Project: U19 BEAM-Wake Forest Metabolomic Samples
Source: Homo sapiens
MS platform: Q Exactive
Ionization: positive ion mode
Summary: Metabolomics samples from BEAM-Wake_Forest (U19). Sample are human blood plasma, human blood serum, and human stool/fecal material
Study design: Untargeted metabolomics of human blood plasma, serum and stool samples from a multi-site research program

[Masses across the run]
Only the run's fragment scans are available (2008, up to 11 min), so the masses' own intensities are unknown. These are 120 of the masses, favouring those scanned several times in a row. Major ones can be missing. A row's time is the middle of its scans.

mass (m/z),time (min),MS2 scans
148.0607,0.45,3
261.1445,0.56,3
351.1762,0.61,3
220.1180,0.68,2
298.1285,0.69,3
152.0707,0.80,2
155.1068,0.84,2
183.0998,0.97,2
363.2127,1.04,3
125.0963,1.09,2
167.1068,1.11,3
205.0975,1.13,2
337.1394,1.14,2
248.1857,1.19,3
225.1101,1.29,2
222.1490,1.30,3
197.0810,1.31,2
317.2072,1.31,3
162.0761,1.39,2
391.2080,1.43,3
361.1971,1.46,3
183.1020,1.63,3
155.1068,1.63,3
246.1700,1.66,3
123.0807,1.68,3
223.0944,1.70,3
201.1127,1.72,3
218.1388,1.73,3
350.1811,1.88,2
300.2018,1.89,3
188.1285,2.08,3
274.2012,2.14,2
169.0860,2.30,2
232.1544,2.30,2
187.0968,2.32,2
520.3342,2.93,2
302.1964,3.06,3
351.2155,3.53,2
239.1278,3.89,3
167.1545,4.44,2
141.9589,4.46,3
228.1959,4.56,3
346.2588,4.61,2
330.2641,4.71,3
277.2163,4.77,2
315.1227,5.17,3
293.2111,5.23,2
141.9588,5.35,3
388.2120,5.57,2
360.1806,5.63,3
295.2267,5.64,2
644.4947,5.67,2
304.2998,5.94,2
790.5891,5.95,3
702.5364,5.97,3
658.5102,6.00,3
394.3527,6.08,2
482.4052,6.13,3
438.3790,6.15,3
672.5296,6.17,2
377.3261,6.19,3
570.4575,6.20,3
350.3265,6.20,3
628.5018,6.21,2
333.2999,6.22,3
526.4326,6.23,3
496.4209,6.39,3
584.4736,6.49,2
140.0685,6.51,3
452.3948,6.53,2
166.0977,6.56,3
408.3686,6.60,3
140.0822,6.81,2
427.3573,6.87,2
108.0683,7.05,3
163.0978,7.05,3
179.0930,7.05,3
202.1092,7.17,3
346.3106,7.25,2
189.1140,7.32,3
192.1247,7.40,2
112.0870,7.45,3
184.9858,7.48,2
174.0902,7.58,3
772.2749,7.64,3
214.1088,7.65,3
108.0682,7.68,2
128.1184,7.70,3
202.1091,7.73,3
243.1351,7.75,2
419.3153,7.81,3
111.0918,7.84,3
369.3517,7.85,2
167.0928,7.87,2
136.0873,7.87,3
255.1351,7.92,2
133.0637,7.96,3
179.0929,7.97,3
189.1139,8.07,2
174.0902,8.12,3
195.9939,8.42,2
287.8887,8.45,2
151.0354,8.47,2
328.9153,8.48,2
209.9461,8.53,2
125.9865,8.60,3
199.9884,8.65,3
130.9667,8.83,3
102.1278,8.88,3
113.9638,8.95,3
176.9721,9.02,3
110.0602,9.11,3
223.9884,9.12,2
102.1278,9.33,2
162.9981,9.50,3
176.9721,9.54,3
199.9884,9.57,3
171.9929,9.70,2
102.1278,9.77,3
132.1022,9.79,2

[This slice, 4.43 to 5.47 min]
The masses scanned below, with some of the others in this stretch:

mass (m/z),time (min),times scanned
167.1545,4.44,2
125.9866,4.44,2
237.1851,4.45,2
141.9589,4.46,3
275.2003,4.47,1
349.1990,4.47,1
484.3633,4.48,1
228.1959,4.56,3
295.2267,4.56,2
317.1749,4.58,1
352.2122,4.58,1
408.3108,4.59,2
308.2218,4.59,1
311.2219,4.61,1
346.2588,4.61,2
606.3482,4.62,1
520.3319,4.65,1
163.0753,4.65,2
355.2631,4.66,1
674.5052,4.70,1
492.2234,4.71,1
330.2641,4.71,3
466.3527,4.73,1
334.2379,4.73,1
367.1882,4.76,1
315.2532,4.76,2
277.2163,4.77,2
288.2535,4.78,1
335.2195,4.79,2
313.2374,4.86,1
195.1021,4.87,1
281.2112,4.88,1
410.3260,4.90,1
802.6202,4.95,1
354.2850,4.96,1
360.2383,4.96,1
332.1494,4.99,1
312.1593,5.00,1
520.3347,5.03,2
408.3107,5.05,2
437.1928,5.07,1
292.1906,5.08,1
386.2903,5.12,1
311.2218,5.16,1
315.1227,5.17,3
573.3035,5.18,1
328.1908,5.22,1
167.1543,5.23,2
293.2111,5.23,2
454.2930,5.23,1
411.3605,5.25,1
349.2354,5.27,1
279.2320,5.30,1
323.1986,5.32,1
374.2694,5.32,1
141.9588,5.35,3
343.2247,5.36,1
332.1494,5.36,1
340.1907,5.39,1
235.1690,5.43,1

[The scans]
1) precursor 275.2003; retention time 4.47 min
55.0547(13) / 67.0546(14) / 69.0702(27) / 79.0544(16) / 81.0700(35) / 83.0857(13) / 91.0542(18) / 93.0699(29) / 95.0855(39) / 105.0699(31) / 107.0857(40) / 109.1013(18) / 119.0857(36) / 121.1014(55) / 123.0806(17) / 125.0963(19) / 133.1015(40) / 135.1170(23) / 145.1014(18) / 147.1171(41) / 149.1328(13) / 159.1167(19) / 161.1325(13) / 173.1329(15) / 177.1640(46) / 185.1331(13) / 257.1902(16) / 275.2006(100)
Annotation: Ion formula C18H27O2+; adduct and structure open. Class: Fatty Acyls.
Fragment ions: 275.2006 = C18H27O2+ (precursor); 257.1902 = C18H25O+ (H2O lost); 185.1331 = C14H17+ (C4H10O2 lost); 177.1640 = C13H21+ (C5H6O2 lost); 173.1329 = C13H17+ (C5H10O2 lost); 161.1325 = C12H17+ (C6H10O2 lost); 159.1167 = C12H15+ (C6H12O2 lost); 149.1328 = C11H17+ (C7H10O2 lost); 147.1171 = C11H15+ (C7H12O2 lost); 145.1014 = C11H13+ (C7H14O2 lost); 135.1170 = C10H15+ (C8H12O2 lost); 133.1015 = C10H13+ (C8H14O2 lost); 125.0963 = C8H13O+ (C10H14O lost); 123.0806 = C8H11O+ (C10H16O lost); 121.1014 = C9H13+ (C9H14O2 lost); 119.0857 = C9H11+ (C9H16O2 lost); 109.1013 = C8H13+ (C10H14O2 lost); 107.0857 = C8H11+ (C10H16O2 lost); 105.0699 = C8H9+ (C10H18O2 lost); 95.0855 = C7H11+ (C11H16O2 lost); 93.0699 = C7H9+ (C11H18O2 lost); 91.0542 = C7H7+ (C11H20O2 lost); 83.0857 = C6H11+ (C12H16O2 lost); 81.0700 = C6H9+ (C12H18O2 lost); 79.0544 = C6H7+ (C12H20O2 lost); 69.0702 = C5H9+; 67.0546 = C5H7+; 55.0547 = C4H7+

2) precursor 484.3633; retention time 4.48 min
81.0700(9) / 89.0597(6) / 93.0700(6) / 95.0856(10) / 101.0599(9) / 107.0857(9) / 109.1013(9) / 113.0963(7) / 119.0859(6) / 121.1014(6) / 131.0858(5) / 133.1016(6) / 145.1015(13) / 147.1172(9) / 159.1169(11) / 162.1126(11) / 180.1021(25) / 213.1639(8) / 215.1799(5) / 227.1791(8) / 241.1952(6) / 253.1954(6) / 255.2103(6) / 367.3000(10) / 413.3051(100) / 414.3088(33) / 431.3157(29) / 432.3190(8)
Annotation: Ion formula C27H50NO6+; adduct and structure open. Class: Steroids and steroid derivatives.
Fragment ions: 431.3157 = C27H43O4+ (2 H2O + NH3 lost); 413.3051 = C27H41O3+; 367.3000 = C26H39O+; 255.2103 = C19H27+; 253.1954 = C19H25+; 241.1952 = C18H25+; 227.1791 = C17H23+; 215.1799 = C16H23+; 213.1639 = C16H21+; 180.1021 = C10H14NO2+; 162.1126 = C7H16NO3+; 159.1169 = C12H15+; 147.1172 = C11H15+; 145.1015 = C11H13+; 133.1016 = C10H13+; 131.0858 = C10H11+; 121.1014 = C9H13+; 119.0859 = C9H11+; 113.0963 = C7H13O+; 109.1013 = C8H13+; 107.0857 = C8H11+; 101.0599 = C5H9O2+; 95.0856 = C7H11+; 93.0700 = C7H9+; 81.0700 = C6H9+

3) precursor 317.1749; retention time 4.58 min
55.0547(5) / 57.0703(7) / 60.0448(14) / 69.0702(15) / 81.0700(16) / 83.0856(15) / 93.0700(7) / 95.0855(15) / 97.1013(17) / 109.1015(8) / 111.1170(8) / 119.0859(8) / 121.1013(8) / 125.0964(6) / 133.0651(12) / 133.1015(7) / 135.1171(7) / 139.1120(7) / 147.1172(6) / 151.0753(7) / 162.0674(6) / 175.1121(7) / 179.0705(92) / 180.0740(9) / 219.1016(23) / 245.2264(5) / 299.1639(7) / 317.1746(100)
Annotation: Ion formula C19H25O4+; adduct and structure open.
Fragment ions: 317.1746 = C19H25O4+ (precursor); 299.1639 = C19H23O3+ (H2O lost); 219.1016 = C13H15O3+ (C6H10O lost); 179.0705 = C10H11O3+ (C9H14O lost); 175.1121 = C12H15O+ (C7H10O3 lost); 151.0753 = C9H11O2+ (C10H14O2 lost); 147.1172 = C11H15+ (C8H10O4 lost); 139.1120 = C9H15O+ (C10H10O3 lost); 135.1171 = C10H15+ (C9H10O4 lost); 133.1015 = C10H13+ (C9H12O4 lost); 133.0651 = C9H9O+ (C10H16O3 lost); 125.0964 = C8H13O+ (C11H12O3 lost); 121.1013 = C9H13+ (C10H12O4 lost); 119.0859 = C9H11+ (C10H14O4 lost); 111.1170 = C8H15+; 109.1015 = C8H13+; 97.1013 = C7H13+; 95.0855 = C7H11+; 93.0700 = C7H9+; 83.0856 = C6H11+; 81.0700 = C6H9+; 69.0702 = C5H9+; 57.0703 = C4H9+; 55.0547 = C4H7+

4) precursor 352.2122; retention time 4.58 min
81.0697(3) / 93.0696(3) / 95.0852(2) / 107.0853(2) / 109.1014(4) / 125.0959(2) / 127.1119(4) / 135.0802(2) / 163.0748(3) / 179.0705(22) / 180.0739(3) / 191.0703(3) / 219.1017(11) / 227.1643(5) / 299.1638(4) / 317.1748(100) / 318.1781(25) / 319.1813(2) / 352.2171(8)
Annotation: Likely formula C19H26O5 ([M+NH4]+, ion C19H30NO5+).
Fragment ions: 317.1748 = C19H25O4+ (H2O + NH3 lost); 299.1638 = C19H23O3+ (2 H2O + NH3 lost); 227.1643 = C13H23O3+ (C6H7NO2 lost); 219.1017 = C13H15O3+ (C6H15NO2 lost); 179.0705 = C10H11O3+ (C9H19NO2 lost); 109.1014 = C8H13+

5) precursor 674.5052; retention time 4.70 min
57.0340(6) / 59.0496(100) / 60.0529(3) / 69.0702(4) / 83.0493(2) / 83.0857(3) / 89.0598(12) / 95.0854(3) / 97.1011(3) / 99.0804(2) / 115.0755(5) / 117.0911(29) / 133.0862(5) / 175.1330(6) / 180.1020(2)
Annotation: PPG (11), CC(O)COC(C)COC(C)COC(C)COC(C)COC(C)COC(C)COC(C)COC(C)COC(C)COC(C)CO; C33H68O12, [M+NH4]+. No standard was run. Class: Organooxygen compounds.
Chance of each structure for C33H68O12 [M+NH4]+: PPG (11), CC(O)COC(C)COC(C)COC(C)COC(C)COC(C)COC(C)COC(C)COC(C)COC(C)COC(C)CO (91%); not listed (9%)
Fragment ions: 175.1330 = C9H19O3+; 133.0862 = C6H13O3+; 117.0911 = C6H13O2+; 115.0755 = C6H11O2+; 89.0598 = C4H9O2+ (*COC(C)CO); 59.0496 = C3H7O+; 57.0340 = C3H5O+

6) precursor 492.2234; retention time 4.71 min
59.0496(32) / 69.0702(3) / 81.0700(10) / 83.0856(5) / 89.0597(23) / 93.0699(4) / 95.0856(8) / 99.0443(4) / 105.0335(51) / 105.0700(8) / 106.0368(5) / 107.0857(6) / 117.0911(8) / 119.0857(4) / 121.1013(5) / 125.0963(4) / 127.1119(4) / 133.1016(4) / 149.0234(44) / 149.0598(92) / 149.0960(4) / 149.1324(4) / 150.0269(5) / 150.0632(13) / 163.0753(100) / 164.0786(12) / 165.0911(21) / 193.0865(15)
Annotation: Likely formula C25H30O9 ([M+NH4]+, ion C25H34NO9+). Class: Benzene and substituted derivatives.
Fragment ions: 193.0865 = C11H13O3+; 165.0911 = C10H13O2+; 163.0753 = C10H11O2+; 149.0960 = C10H13O+; 149.0598 = C9H9O2+; 149.0234 = C8H5O3+; 133.1016 = C10H13+; 121.1013 = C9H13+; 119.0857 = C9H11+; 117.0911 = C6H13O2+; 107.0857 = C8H11+; 105.0700 = C8H9+; 105.0335 = C7H5O+; 95.0856 = C7H11+; 89.0597 = C4H9O2+; 83.0856 = C6H11+; 81.0700 = C6H9+; 59.0496 = C3H7O+

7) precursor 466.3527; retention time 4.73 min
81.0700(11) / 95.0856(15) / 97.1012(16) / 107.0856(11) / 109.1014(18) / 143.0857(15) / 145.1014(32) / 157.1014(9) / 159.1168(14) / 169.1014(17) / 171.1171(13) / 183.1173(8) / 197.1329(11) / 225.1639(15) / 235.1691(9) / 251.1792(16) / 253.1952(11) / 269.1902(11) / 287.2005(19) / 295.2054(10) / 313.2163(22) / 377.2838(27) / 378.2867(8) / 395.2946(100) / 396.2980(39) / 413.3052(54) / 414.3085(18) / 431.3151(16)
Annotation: Likely formula C27H44O5 ([M+NH4]+, ion C27H48NO5+). Class: Steroids and steroid derivatives.
Chance of each structure for C27H44O5 [M+NH4]+: 3alpha,12alpha-Dihydroxy-7-oxo-5beta-cholestan-26-oic acid, CC(CCCC(C)C1CCC2C3C(=O)CC4CC(O)CCC4(C)C3CC(O)C12C)C(=O)O (15%); CC1(C)CCC(C(C)(O)C2CCC3(O)C4=CCC5CC(O)C(O)CC5(C)C4CCC23C)O1 (4%); not listed (81%)
Fragment ions: 431.3151 = C27H43O4+ (H2O + NH3 lost); 413.3052 = C27H41O3+ (2 H2O + NH3 lost); 395.2946 = C27H39O2+; 377.2838 = C27H37O+; 253.1952 = C19H25+; 251.1792 = C19H23+; 235.1691 = C15H23O2+; 225.1639 = C17H21+; 197.1329 = C15H17+; 183.1173 = C14H15+; 171.1171 = C13H15+; 169.1014 = C13H13+; 159.1168 = C12H15+; 157.1014 = C12H13+; 145.1014 = C11H13+; 143.0857 = C11H11+; 109.1014 = C8H13+; 107.0856 = C8H11+; 97.1012 = C7H13+; 95.0856 = C7H11+; 81.0700 = C6H9+

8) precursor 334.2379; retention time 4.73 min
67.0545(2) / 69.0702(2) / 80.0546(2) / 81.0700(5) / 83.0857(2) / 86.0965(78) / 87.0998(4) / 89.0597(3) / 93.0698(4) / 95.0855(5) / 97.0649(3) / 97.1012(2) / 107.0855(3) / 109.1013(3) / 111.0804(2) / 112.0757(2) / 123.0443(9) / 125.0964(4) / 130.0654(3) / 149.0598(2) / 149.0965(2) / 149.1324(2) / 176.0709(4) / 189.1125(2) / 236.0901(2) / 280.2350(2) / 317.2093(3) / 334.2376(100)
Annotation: Ion formula C20H32NO3+; adduct and structure open.
Fragment ions: 334.2376 = C20H32NO3+ (precursor); 176.0709 = C10H10NO2+ (C10H22O lost); 125.0964 = C8H13O+; 123.0443 = C7H7O2+; 109.1013 = C8H13+; 107.0855 = C8H11+; 97.0649 = C6H9O+; 95.0855 = C7H11+; 93.0698 = C7H9+; 86.0965 = C5H12N+; 81.0700 = C6H9+

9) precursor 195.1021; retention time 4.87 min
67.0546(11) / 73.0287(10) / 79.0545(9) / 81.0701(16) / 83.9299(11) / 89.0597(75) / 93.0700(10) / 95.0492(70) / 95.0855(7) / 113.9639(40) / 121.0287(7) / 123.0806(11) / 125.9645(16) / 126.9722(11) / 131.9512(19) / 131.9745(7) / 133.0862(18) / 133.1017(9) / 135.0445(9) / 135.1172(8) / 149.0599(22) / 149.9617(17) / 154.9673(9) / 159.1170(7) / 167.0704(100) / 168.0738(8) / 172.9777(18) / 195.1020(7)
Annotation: Likely formula C11H14O3 ([M+H]+, ion C11H15O3+).
Chance of each structure for C11H14O3 [M+H]+: Ethyl 4-ethoxybenzoate, CCOC(=O)c1ccc(OCC)cc1 (41%); not listed (59%)
Fragment ions: 195.1020 = C11H15O3+ (precursor); 167.0704 = C9H11O3+ (C2H4 lost); 149.0599 = C9H9O2+ (C2H6O lost); 135.0445 = C8H7O2+ (C3H8O lost); 133.1017 = C10H13+ (CH2O3 lost); 123.0806 = C8H11O+ (C3H4O2 lost); 121.0287 = C7H5O2+ (C4H10O lost); 95.0855 = C7H11+ (C4H4O3 lost); 95.0492 = C6H7O+ (C5H8O2 lost); 93.0700 = C7H9+ (C4H6O3 lost); 81.0701 = C6H9+ (C5H6O3 lost); 79.0545 = C6H7+ (C5H8O3 lost); 73.0287 = C3H5O2+ (C8H10O lost); 67.0546 = C5H7+ (C6H8O3 lost)

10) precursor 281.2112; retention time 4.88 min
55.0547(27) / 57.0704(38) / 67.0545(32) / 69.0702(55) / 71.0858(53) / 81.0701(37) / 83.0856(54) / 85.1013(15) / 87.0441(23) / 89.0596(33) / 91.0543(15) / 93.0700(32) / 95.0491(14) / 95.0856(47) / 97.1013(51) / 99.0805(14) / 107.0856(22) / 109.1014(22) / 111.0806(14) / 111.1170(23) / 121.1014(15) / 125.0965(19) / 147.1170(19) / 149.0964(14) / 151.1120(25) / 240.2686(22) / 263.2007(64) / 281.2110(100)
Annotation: Ion formula C17H29O3+; adduct and structure open.
Fragment ions: 281.2110 = C17H29O3+ (precursor); 263.2007 = C17H27O2+ (H2O lost); 151.1120 = C10H15O+ (C7H14O2 lost); 149.0964 = C10H13O+ (C7H16O2 lost); 147.1170 = C11H15+ (C6H14O3 lost); 125.0965 = C8H13O+ (C9H16O2 lost); 121.1014 = C9H13+ (C8H16O3 lost); 111.1170 = C8H15+ (C9H14O3 lost); 111.0806 = C7H11O+ (C10H18O2 lost); 109.1014 = C8H13+ (C9H16O3 lost); 107.0856 = C8H11+ (C9H18O3 lost); 99.0805 = C6H11O+ (C11H18O2 lost); 97.1013 = C7H13+ (C10H16O3 lost); 95.0856 = C7H11+ (C10H18O3 lost); 95.0491 = C6H7O+ (C11H22O2 lost); 93.0700 = C7H9+ (C10H20O3 lost); 91.0543 = C7H7+ (C10H22O3 lost); 87.0441 = C4H7O2+ (C13H22O lost); 85.1013 = C6H13+ (C11H16O3 lost); 83.0856 = C6H11+ (C11H18O3 lost); 81.0701 = C6H9+; 71.0858 = C5H11+; 69.0702 = C5H9+; 67.0545 = C5H7+; 57.0704 = C4H9+; 55.0547 = C4H7+

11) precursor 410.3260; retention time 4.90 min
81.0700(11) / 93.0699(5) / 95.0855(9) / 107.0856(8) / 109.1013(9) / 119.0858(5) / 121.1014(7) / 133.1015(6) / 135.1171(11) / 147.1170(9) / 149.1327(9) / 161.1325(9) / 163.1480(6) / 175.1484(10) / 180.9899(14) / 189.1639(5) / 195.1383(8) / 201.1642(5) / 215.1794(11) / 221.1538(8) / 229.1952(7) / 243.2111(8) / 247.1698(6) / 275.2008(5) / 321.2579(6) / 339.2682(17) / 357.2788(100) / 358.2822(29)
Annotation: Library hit: Deoxycholic acid; C24H40O4; [M+NH4]+; CC(CCC(=O)O)C1CCC2C3CCC4CC(O)CCC4(C)C3CC(O)C12C. Alternative with the same formula: ChenoDeoxyCholic acid (CC(CCC(=O)O)C1CCC2C3C(O)CC4CC(O)CCC4(C)C3CCC12C). Compound class: Steroids and steroid derivatives.
Fragment ions: 357.2788 = C24H37O2+ (2 H2O + NH3 lost); 339.2682 = C24H35O+; 321.2579 = C24H33+; 221.1538 = C14H21O2+ (C10H23NO2 lost); 215.1794 = C16H23+; 201.1642 = C15H21+; 195.1383 = C12H19O2+; 189.1639 = C14H21+; 175.1484 = C13H19+; 163.1480 = C12H19+; 161.1325 = C12H17+; 149.1327 = C11H17+; 147.1170 = C11H15+; 135.1171 = C10H15+; 133.1015 = C10H13+; 121.1014 = C9H13+; 119.0858 = C9H11+; 109.1013 = C8H13+; 107.0856 = C8H11+; 95.0855 = C7H11+; 93.0699 = C7H9+; 81.0700 = C6H9+

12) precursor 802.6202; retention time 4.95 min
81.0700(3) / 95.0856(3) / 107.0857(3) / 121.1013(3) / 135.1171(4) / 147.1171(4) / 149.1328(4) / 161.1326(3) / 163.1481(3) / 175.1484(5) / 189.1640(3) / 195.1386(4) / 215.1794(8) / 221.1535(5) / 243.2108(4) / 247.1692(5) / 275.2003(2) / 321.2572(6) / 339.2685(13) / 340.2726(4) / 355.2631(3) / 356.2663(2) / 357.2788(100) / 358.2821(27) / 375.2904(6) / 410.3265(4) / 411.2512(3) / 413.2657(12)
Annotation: Comes out with scan 11, and together they fit one molecule, C24H40O4, as [M+NH4]+ there and [2M+NH4]+ here. So this ion is probably C48H84NO8+.
Fragment ions: 375.2904 = C24H39O3+; 357.2788 = C24H37O2+; 339.2685 = C24H35O+; 321.2572 = C24H33+; 247.1692 = C16H23O2+; 221.1535 = C14H21O2+; 215.1794 = C16H23+; 175.1484 = C13H19+; 135.1171 = C10H15+

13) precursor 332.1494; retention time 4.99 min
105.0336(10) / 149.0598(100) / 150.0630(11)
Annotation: Diethylene glycol dibenzoate, O=C(OCCOCCOC(=O)c1ccccc1)c1ccccc1; C18H18O5, [M+NH4]+. No standard was run. Class: Benzene and substituted derivatives.
Chance of each structure for C18H18O5 [M+NH4]+: Diethylene glycol dibenzoate, O=C(OCCOCCOC(=O)c1ccccc1)c1ccccc1 (97%); not listed (3%)
Fragment ions: 149.0598 = C9H9O2+ (*CCOC(=O)c1ccccc1); 105.0336 = C7H5O+ benzoyl

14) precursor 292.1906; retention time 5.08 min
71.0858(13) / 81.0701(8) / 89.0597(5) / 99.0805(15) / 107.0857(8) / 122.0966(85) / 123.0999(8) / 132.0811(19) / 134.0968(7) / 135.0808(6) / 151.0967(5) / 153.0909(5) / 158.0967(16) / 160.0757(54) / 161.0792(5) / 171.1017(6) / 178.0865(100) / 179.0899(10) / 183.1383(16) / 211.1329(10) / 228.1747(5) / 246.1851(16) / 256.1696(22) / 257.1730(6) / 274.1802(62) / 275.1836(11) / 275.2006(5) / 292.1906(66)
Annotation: Likely formula C17H25NO3 ([M+H]+, ion C17H26NO3+).
Fragment ions: 292.1906 = C17H26NO3+ (precursor); 274.1802 = C17H24NO2+ (H2O lost); 256.1696 = C17H22NO+ (2 H2O lost); 246.1851 = C16H24NO+ (CH2O2 lost); 228.1747 = C16H22N+ (CH2O2 + H2O lost); 211.1329 = C12H19O3+ (C5H7N lost); 183.1383 = C11H19O2+ (C6H7NO lost); 178.0865 = C10H12NO2+ (C7H14O lost); 171.1017 = C9H15O3+ (C8H11N lost); 160.0757 = C10H10NO+ (C7H16O2 lost); 158.0967 = C11H12N+ (C6H14O3 lost); 153.0909 = C9H13O2+ (C8H13NO lost); 135.0808 = C9H11O+ (C8H15NO2 lost); 134.0968 = C9H12N+ (C8H14O3 lost); 132.0811 = C9H10N+ (C8H16O3 lost); 122.0966 = C8H12N+ (C9H14O3 lost); 107.0857 = C8H11+ (C9H15NO3 lost); 99.0805 = C6H11O+ (C11H15NO2 lost); 81.0701 = C6H9+; 71.0858 = C5H11+

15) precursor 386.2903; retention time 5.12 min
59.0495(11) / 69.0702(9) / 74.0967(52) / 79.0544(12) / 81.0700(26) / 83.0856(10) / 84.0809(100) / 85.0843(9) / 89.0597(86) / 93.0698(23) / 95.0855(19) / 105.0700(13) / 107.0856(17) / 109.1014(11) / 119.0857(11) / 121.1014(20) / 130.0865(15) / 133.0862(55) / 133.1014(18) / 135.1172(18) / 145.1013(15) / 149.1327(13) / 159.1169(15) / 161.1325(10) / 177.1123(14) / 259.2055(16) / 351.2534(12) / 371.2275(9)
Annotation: Ion formula probably C21H40NO5+.
Fragment ions: 351.2534 = C21H35O4+ (H2O + NH3 lost); 259.2055 = C18H27O+; 161.1325 = C12H17+; 159.1169 = C12H15+; 149.1327 = C11H17+; 145.1013 = C11H13+; 135.1172 = C10H15+; 133.1014 = C10H13+; 121.1014 = C9H13+; 119.0857 = C9H11+; 109.1014 = C8H13+; 107.0856 = C8H11+; 105.0700 = C8H9+; 95.0855 = C7H11+; 93.0698 = C7H9+; 83.0856 = C6H11+; 81.0700 = C6H9+; 79.0544 = C6H7+; 69.0702 = C5H9+; 59.0495 = C3H7O+

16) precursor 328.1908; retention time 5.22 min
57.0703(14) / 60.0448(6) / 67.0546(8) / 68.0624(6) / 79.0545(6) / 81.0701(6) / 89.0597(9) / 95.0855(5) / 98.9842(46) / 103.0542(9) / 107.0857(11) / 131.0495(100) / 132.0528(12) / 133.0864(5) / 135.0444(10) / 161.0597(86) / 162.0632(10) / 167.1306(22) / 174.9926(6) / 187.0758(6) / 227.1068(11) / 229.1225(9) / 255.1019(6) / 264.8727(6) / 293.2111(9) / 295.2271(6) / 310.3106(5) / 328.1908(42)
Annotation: Ion formula C20H26NO3+; adduct and structure open. Class: Benzodioxoles.
Fragment ions: 328.1908 = C20H26NO3+ (precursor); 255.1019 = C16H15O3+ (C4H11N lost); 229.1225 = C15H17O2+ (C5H9NO lost); 227.1068 = C15H15O2+ (C5H11NO lost); 187.0758 = C12H11O2+ (C8H15NO lost); 161.0597 = C10H9O2+ (C10H17NO lost); 135.0444 = C8H7O2+ (C12H19NO lost); 131.0495 = C9H7O+ (C11H19NO2 lost); 107.0857 = C8H11+; 103.0542 = C8H7+; 95.0855 = C7H11+; 81.0701 = C6H9+; 79.0545 = C6H7+; 67.0546 = C5H7+; 60.0448 = C2H6NO+; 57.0703 = C4H9+

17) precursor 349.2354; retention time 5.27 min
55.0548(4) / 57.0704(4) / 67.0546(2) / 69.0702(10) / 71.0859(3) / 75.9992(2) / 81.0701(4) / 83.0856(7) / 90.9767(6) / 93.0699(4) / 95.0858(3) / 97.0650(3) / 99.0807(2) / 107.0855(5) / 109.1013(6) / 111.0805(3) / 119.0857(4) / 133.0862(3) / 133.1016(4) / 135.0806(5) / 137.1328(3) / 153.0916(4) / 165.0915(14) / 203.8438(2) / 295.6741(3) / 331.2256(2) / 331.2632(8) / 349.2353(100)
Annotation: Ion formula C19H34NaO4+; adduct and structure open. This ion alone may not settle the call.
Fragment ions: 349.2353 = C19H34NaO4+ (precursor); 331.2256 = C19H32NaO3+ (H2O lost); 165.0915 = C10H13O2+; 153.0916 = C9H13O2+ (C10H21NaO2 lost); 137.1328 = C10H17+; 135.0806 = C9H11O+; 133.1016 = C10H13+; 119.0857 = C9H11+; 111.0805 = C7H11O+; 109.1013 = C8H13+; 107.0855 = C8H11+; 99.0807 = C6H11O+; 97.0650 = C6H9O+; 95.0858 = C7H11+; 93.0699 = C7H9+; 83.0856 = C6H11+; 81.0701 = C6H9+; 71.0859 = C5H11+; 69.0702 = C5H9+; 67.0546 = C5H7+; 57.0704 = C4H9+; 55.0548 = C4H7+

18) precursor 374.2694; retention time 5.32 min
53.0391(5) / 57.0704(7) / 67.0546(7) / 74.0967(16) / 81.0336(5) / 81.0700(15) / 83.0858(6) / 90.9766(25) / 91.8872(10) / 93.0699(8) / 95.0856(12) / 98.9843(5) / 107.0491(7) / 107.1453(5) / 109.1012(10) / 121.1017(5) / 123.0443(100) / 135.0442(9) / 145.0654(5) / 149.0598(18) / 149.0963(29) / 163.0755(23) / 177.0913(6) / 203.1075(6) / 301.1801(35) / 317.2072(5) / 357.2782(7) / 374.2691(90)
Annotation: Likely formula C23H35NO3 ([M+H]+, ion C23H36NO3+). Class: Phenols.
Chance of each structure for C23H35NO3 [M+H]+: CC(C)CNC(=O)C=CC=CCCCCCCCCc1ccc(O)c(O)c1 (in silico) (20%); not listed (80%)
Fragment ions: 374.2691 = C23H36NO3+ (precursor); 301.1801 = C19H25O3+ (C4H11N lost); 203.1075 = C13H15O2+ (C10H21NO lost); 177.0913 = C11H13O2+ (C12H23NO lost); 163.0755 = C10H11O2+; 149.0963 = C10H13O+; 149.0598 = C9H9O2+; 145.0654 = C10H9O+; 135.0442 = C8H7O2+; 123.0443 = C7H7O2+; 121.1017 = C9H13+; 109.1012 = C8H13+; 107.0491 = C7H7O+; 95.0856 = C7H11+; 93.0699 = C7H9+; 83.0858 = C6H11+; 81.0700 = C6H9+; 81.0336 = C5H5O+; 74.0967 = C4H12N+; 67.0546 = C5H7+; 57.0704 = C4H9+; 53.0391 = C4H5+

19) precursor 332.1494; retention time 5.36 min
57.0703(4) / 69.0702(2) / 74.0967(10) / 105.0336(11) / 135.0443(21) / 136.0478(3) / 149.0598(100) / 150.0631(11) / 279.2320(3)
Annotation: Diethylene glycol dibenzoate, O=C(OCCOCCOC(=O)c1ccccc1)c1ccccc1; C18H18O5, [M+NH4]+. No standard was run. Class: Benzene and substituted derivatives.
Chance of each structure for C18H18O5 [M+NH4]+: Diethylene glycol dibenzoate, O=C(OCCOCCOC(=O)c1ccccc1)c1ccccc1 (94%); not listed (6%)
Fragment ions: 149.0598 = C9H9O2+ (*CCOC(=O)c1ccccc1); 135.0443 = C8H7O2+ (*COC(=O)c1ccccc1); 105.0336 = C7H5O+ benzoyl

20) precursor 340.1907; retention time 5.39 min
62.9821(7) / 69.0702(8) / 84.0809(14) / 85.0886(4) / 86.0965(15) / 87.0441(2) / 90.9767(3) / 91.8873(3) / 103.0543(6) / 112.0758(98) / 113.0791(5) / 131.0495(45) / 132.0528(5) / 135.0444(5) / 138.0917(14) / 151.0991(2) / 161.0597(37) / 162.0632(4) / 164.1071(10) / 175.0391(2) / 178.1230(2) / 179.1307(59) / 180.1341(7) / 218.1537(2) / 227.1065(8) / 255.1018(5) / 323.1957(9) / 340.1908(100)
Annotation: Ion formula C21H26NO3+; adduct and structure open. Class: Benzodioxoles.
Fragment ions: 340.1908 = C21H26NO3+ (precursor); 255.1018 = C16H15O3+ (C5H11N lost); 227.1065 = C15H15O2+ (C6H11NO lost); 179.1307 = C11H17NO+•; 164.1071 = C10H14NO+ (C11H12O2 lost); 161.0597 = C10H9O2+ (C11H17NO lost); 138.0917 = C8H12NO+; 135.0444 = C8H7O2+; 131.0495 = C9H7O+; 112.0758 = C6H10NO+; 103.0543 = C8H7+; 86.0965 = C5H12N+; 84.0809 = C5H10N+; 69.0702 = C5H9+

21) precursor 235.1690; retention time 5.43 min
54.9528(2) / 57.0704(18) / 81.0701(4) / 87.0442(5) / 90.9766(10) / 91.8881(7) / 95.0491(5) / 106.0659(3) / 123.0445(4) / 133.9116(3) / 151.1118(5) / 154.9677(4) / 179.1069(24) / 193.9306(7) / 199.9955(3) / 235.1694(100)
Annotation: Likely formula C15H22O2 ([M+H]+, ion C15H23O2+).
Fragment ions: 235.1694 = C15H23O2+ (precursor); 179.1069 = C11H15O2+ (C4H8 lost); 151.1118 = C10H15O+ (C5H8O lost); 123.0445 = C7H7O2+ (C8H16 lost); 95.0491 = C6H7O+ (C9H16O lost); 87.0442 = C4H7O2+ (C11H16 lost); 81.0701 = C6H9+ (C9H14O2 lost); 57.0704 = C4H9+ (C11H14O2 lost)

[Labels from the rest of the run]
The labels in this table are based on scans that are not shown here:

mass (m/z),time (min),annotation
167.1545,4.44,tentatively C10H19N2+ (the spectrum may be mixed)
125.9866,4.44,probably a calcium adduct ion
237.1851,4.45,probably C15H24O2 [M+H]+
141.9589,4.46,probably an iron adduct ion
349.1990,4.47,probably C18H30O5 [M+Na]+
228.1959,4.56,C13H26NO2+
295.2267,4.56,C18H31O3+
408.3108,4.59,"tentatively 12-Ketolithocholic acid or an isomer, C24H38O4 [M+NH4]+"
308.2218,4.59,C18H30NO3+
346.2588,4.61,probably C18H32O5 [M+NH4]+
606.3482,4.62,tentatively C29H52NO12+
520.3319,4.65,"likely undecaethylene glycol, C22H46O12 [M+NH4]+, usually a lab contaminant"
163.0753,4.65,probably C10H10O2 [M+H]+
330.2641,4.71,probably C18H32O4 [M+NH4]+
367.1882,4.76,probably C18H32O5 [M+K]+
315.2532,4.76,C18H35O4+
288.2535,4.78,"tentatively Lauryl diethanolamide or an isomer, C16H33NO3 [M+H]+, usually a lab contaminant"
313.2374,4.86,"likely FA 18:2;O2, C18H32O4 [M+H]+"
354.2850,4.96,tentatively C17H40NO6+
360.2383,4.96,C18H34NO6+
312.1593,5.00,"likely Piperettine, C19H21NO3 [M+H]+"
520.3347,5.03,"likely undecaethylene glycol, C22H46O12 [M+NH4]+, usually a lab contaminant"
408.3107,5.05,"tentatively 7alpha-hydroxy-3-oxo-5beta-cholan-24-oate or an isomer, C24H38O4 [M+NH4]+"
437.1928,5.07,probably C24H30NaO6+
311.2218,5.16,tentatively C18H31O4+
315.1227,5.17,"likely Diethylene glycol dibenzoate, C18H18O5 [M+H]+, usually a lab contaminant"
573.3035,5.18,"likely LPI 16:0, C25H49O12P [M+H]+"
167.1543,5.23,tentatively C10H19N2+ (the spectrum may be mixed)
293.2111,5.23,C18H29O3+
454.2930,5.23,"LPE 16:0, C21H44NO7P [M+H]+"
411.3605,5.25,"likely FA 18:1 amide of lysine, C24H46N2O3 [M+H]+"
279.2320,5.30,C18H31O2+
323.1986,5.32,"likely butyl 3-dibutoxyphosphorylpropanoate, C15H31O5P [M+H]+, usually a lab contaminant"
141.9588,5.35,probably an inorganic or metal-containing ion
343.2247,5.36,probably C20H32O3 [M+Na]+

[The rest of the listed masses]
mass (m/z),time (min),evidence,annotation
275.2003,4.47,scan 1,C18H27O2+
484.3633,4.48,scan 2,C27H50NO6+
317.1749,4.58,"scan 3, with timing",probably [M+H-H2O]+ of the molecule that gives 352.2122 (C19H26O5)
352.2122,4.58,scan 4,probably C19H26O5 [M+NH4]+
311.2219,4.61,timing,probably [M+H-H2O]+ of the molecule that gives 346.2588 (C18H32O5)
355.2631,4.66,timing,probably [M+H-2H2O]+ of the molecule that gives 408.3108 (tentatively 12-Ketolithocholic acid or an isomer)
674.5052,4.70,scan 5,"PPG (11), C33H68O12 [M+NH4]+, usually a lab contaminant"
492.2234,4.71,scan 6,probably C25H30O9 [M+NH4]+
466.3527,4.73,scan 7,probably C27H44O5 [M+NH4]+
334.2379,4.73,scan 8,C20H32NO3+
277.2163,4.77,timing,probably [M+H-2H2O]+ of the molecule that gives 330.2641 (C18H32O4)
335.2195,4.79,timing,probably [M+Na]+ of the molecule that gives 313.2374 (likely FA 18:2;O2)
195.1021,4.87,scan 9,probably C11H14O3 [M+H]+
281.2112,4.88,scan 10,C17H29O3+
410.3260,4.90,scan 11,"putatively Deoxycholic acid or an isomer, C24H40O4 [M+NH4]+"
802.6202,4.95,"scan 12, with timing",probably [2M+NH4]+ of the molecule that gives 410.3260 (putatively Deoxycholic acid or an isomer)
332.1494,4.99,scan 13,"Diethylene glycol dibenzoate, C18H18O5 [M+NH4]+, usually a lab contaminant"
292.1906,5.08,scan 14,probably C17H25NO3 [M+H]+
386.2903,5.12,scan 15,tentatively C21H40NO5+
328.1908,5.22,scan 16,C20H26NO3+
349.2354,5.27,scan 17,probably C19H34NaO4+
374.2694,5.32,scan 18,probably C23H35NO3 [M+H]+
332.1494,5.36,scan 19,"Diethylene glycol dibenzoate, C18H18O5 [M+NH4]+, usually a lab contaminant"
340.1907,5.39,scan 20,C21H26NO3+
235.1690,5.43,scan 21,probably C15H22O2 [M+H]+

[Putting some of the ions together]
- At 4.58 min, 2 masses probably come from one molecule, C19H26O5: 352.2122 [M+NH4]+ and 317.1749 [M+H-H2O]+.
- At 4.59 min, 2 masses probably come from one molecule, tentatively 12-Ketolithocholic acid or an isomer (C24H38O4): 408.3108 [M+NH4]+ and 355.2631 [M+H-2H2O]+.
- At 4.61 min, 2 masses probably come from one molecule, C18H32O5: 346.2588 [M+NH4]+ and 311.2219 [M+H-H2O]+.
- At 4.71 min, 2 masses probably come from one molecule, C18H32O4: 330.2641 [M+NH4]+ and 277.2163 [M+H-2H2O]+.
- At 4.86 min, 2 masses probably come from one molecule, likely FA 18:2;O2 (C18H32O4): 313.2374 [M+H]+ and 335.2195 [M+Na]+.
- At 4.90 min, 2 masses probably come from one molecule, putatively Deoxycholic acid or an isomer (C24H40O4): 410.3260 [M+NH4]+ and 802.6202 [2M+NH4]+.